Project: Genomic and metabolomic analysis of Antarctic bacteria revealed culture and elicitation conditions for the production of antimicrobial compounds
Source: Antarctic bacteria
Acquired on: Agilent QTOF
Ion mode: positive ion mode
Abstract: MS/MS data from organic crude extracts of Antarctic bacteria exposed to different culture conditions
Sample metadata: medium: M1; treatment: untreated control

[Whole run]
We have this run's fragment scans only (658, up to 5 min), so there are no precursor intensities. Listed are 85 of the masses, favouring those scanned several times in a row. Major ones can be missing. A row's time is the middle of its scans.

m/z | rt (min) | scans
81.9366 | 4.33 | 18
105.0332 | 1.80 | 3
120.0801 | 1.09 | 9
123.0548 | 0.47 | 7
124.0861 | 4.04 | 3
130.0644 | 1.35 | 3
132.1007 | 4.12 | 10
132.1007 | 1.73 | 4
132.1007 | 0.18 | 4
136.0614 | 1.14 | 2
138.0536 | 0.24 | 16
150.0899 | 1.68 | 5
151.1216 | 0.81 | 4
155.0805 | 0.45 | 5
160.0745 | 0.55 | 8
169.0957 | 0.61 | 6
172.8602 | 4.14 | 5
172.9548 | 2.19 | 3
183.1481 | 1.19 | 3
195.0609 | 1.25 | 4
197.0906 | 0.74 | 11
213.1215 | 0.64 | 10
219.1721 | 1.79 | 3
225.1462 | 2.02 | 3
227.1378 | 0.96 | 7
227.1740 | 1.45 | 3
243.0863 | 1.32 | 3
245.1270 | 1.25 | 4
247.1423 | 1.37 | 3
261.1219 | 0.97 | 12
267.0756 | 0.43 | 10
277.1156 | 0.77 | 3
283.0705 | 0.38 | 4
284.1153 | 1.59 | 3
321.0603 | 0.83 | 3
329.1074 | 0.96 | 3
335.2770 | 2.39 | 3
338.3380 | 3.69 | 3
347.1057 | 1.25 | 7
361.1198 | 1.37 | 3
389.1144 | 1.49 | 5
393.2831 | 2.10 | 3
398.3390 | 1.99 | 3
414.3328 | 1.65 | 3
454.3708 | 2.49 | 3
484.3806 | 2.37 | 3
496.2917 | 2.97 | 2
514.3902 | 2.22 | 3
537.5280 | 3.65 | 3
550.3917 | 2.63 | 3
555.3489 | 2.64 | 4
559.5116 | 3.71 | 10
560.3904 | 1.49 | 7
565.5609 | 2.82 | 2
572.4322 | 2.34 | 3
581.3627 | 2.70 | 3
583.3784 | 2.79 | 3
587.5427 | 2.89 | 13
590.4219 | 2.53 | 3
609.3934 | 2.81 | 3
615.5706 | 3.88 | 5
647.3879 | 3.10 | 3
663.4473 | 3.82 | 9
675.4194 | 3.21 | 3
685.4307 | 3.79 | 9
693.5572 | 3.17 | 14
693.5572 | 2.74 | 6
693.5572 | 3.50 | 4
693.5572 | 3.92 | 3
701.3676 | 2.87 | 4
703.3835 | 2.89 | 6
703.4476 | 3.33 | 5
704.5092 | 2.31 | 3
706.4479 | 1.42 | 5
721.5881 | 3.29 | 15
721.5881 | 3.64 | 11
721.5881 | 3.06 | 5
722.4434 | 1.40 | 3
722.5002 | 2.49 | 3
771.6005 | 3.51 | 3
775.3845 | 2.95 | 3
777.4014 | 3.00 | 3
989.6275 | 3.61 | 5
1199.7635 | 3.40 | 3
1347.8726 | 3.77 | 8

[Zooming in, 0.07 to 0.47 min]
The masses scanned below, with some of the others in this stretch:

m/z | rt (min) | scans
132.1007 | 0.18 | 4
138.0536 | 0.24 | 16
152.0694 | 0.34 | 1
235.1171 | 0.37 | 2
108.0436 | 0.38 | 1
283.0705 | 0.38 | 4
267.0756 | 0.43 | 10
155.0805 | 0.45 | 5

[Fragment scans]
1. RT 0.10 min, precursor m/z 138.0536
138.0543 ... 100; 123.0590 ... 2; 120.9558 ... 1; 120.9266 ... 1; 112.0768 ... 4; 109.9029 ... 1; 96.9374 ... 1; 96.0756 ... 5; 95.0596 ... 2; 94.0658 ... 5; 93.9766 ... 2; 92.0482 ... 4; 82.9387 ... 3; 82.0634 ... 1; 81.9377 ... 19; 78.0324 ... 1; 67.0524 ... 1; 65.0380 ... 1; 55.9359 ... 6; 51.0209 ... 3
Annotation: Tentative composition C7H8NO2+.

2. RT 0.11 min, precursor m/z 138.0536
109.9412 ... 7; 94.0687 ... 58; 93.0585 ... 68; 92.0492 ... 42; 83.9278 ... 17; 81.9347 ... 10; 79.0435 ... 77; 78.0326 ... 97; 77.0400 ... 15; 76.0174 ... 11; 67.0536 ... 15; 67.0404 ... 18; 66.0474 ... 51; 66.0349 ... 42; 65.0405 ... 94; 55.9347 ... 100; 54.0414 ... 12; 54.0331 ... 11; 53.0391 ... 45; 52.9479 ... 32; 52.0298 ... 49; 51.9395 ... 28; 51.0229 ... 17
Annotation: Ion formula C7H8NO2+; adduct and structure open. Confidence 1.00. Class: Pyridines and derivatives.
Fragment ions: 92.0492 = C6H6N+ loss of CH2O2; 78.0326 = C5H4N+ loss of C2H4O2; 77.0400 = C6H5+ loss of CH3NO2; 66.0349 = C4H4N+ loss of C3H4O2; 53.0391 = C4H5+ loss of C3H3NO2; 51.0229 = C4H3+ loss of C3H5NO2

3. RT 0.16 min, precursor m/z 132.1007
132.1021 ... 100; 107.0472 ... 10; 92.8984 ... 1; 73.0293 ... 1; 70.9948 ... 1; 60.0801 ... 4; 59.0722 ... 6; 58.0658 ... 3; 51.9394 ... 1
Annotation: Likely formula C6H13NO2 ([M+H]+, ion C6H14NO2+). Confidence 0.85.
Fragment ions: 132.1021 = C6H14NO2+ (precursor); 73.0293 = C3H5O2+ loss of C3H9N; 60.0801 = C3H10N+ loss of C3H4O2; 58.0658 = C3H8N+ loss of C3H6O2

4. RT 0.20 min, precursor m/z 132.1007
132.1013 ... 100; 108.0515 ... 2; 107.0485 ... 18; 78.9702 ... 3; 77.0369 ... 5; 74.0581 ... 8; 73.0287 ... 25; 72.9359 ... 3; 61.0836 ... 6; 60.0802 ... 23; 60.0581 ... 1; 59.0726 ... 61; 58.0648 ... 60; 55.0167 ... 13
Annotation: Likely formula C6H13NO2 ([M+H]+, ion C6H14NO2+). Confidence 0.89.
Fragment ions: 132.1013 = C6H14NO2+ (precursor); 73.0287 = C3H5O2+ loss of C3H9N; 60.0802 = C3H10N+ loss of C3H4O2; 58.0648 = C3H8N+ loss of C3H6O2; 55.0167 = C3H3O+
Structure candidates for C6H13NO2 [M+H]+, most likely first: 0.55 Beta-alanine betaine, C[N+](C)(C)CCC(=O)[O-]; 0.45 something else

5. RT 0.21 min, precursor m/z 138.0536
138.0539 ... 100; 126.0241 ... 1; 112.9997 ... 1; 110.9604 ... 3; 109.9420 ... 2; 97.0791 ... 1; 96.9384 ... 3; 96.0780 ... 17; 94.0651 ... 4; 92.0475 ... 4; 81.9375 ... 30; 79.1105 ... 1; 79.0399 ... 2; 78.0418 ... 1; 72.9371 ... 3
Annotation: Ion formula C7H8NO2+; adduct and structure open. A better scan would help confirm this.

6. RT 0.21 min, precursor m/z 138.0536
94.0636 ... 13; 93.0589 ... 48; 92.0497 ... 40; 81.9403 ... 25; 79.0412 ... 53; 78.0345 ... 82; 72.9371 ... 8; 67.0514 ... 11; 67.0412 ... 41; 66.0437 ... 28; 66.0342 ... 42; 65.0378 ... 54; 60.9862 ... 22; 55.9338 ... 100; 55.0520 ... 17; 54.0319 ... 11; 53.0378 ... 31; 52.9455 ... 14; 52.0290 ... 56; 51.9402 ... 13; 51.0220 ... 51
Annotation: Ion formula C7H8NO2+; adduct and structure open. Confidence 1.00.
Fragment ions: 92.0497 = C6H6N+ loss of CH2O2; 78.0345 = C5H4N+ loss of C2H4O2; 66.0342 = C4H4N+ loss of C3H4O2; 65.0378 = C5H5+ loss of C2H3NO2; 53.0378 = C4H5+ loss of C3H3NO2; 51.0220 = C4H3+ loss of C3H5NO2

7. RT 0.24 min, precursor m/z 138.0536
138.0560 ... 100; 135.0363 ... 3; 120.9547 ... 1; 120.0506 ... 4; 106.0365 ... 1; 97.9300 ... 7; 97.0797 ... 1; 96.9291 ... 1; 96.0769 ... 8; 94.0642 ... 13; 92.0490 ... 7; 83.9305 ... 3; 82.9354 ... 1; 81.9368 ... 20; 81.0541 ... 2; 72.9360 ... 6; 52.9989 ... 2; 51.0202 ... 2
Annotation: Ion formula C7H8NO2+; adduct and structure open. A better scan would help confirm this.

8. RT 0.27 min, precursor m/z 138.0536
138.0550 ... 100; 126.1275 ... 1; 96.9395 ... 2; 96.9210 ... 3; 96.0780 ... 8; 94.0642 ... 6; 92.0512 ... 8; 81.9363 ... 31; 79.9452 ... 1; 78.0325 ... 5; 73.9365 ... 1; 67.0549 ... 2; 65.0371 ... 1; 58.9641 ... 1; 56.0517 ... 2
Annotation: Ion formula C7H8NO2+; adduct and structure open. A better scan would help confirm this.

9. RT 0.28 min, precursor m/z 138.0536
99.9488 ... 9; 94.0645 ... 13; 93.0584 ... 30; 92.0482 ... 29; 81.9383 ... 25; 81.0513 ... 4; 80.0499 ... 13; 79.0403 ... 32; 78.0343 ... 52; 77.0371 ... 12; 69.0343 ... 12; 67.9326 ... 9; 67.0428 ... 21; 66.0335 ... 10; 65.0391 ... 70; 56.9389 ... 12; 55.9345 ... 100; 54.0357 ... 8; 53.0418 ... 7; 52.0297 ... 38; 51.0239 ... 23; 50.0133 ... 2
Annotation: Ion formula C7H8NO2+; adduct and structure open. Confidence 1.00. Class: Pyridines and derivatives.
Fragment ions: 92.0482 = C6H6N+ loss of CH2O2; 80.0499 = C5H6N+ loss of C2H2O2; 78.0343 = C5H4N+ loss of C2H4O2; 77.0371 = C6H5+ loss of CH3NO2; 69.0343 = C4H5O+ loss of C3H3NO; 66.0335 = C4H4N+ loss of C3H4O2; 65.0391 = C5H5+ loss of C2H3NO2; 51.0239 = C4H3+ loss of C3H5NO2

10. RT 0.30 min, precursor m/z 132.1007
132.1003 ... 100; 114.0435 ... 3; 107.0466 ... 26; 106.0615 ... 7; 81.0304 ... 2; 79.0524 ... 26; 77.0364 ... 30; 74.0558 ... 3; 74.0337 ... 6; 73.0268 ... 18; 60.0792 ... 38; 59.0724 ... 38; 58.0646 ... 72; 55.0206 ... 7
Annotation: Likely formula C6H13NO2 ([M+H]+, ion C6H14NO2+). Confidence 0.88.
Fragment ions: 132.1003 = C6H14NO2+ (precursor); 79.0524 = C6H7+ loss of 2 H2O + NH3; 73.0268 = C3H5O2+ loss of C3H9N; 60.0792 = C3H10N+ loss of C3H4O2; 58.0646 = C3H8N+ loss of C3H6O2
Structure candidates for C6H13NO2 [M+H]+, most likely first: 0.55 Beta-alanine betaine, C[N+](C)(C)CCC(=O)[O-]; 0.45 something else

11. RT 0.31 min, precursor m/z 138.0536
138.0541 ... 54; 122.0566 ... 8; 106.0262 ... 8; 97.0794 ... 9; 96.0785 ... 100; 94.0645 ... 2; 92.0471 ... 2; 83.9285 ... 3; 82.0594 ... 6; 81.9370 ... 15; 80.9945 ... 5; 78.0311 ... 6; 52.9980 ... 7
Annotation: Ion formula C7H8NO2+; adduct and structure open. A better scan would help confirm this. Some main peaks are unassigned, so the spectrum may be mixed.

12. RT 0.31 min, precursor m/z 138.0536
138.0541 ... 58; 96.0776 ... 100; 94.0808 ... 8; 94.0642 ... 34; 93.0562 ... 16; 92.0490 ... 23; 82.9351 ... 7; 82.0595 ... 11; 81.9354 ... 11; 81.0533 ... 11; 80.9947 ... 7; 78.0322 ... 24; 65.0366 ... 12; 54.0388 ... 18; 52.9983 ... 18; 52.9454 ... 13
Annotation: Ion formula C7H8NO2+; adduct and structure open. A better scan would help confirm this. Some main peaks are unassigned, so the spectrum may be mixed.

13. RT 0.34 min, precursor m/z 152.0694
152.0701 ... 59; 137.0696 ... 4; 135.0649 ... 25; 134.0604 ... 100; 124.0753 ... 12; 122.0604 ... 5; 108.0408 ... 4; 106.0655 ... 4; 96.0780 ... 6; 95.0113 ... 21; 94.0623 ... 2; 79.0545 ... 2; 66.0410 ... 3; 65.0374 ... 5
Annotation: Ion formula C8H10NO2+; adduct and structure open. Confidence 0.91.
Fragment ions: 152.0701 = C8H10NO2+ (precursor); 134.0604 = C8H8NO+ loss of H2O; 124.0753 = C7H10NO+ loss of CO; 122.0604 = C7H8NO+ loss of CH2O; 95.0113 = C5H3O2+ loss of C3H7N; 65.0374 = C5H5+ loss of C3H5NO2

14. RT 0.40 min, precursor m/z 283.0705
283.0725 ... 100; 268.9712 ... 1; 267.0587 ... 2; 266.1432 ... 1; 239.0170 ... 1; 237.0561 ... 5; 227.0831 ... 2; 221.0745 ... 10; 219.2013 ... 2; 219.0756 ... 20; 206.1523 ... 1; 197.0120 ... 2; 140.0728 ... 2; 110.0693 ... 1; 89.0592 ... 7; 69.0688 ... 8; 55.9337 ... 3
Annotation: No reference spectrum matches. Formula: undetermined. Small ions: 89.0592 C4H9O2+, 69.0688 C5H9+.

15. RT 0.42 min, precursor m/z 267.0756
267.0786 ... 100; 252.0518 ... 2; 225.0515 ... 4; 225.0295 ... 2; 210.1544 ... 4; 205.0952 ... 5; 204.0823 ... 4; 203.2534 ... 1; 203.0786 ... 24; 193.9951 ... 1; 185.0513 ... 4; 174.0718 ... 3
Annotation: Tentative composition C10H16N2NaO3S+. A better scan would help confirm this. Confidence 0.69.
Fragment ions: 267.0786 = C10H16N2NaO3S+ (precursor); 225.0295 = C7H10N2NaO3S+ loss of C3H6; 205.0952 = C9H14N2NaO2+ loss of CH2OS; 203.0786 = C9H12N2NaO2+ loss of CH4OS
Structure candidates for C10H16N2O3S [M+Na]+, most likely first: 0.26 Cyclo(L-Pro-OMet), C[S+]([O-])CCC1NC(=O)C2CCCN2C1=O; 0.74 something else

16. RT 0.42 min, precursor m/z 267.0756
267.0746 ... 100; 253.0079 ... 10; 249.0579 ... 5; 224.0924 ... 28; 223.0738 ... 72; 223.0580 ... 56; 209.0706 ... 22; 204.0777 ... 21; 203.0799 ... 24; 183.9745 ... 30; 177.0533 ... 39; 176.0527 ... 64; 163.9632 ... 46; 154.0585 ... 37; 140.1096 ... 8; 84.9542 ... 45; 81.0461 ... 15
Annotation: Tentative composition C10H16N2NaO3S+. A better scan would help confirm this.

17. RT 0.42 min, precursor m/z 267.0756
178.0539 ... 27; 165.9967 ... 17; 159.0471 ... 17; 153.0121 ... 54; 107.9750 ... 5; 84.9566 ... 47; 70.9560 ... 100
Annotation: Tentative composition C10H16N2NaO3S+. A better scan would help confirm this. Confidence 0.69.
Fragment ions: 178.0539 = C6H12NO3S+ loss of C4H4NNa; 165.9967 = C7H4NO2S+; 159.0471 = C7H11O2S+; 153.0121 = C6H5N2OS+; 107.9750 = CH2NO3S+; 70.9560 = NaOS+
Structure candidates for C10H16N2O3S [M+Na]+, most likely first: 0.26 Cyclo(L-Pro-OMet), C[S+]([O-])CCC1NC(=O)C2CCCN2C1=O; 0.74 something else

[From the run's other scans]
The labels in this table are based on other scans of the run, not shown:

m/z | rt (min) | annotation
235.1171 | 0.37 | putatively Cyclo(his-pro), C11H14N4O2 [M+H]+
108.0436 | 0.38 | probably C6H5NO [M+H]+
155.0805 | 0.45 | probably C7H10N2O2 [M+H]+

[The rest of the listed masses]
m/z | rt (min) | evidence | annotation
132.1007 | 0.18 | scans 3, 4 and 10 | probably C6H13NO2 [M+H]+
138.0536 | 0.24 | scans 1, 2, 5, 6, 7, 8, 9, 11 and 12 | tentatively C7H8NO2+
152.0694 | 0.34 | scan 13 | C8H10NO2+
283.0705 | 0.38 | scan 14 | unlabelled
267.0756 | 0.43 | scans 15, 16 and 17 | tentatively C10H16N2NaO3S+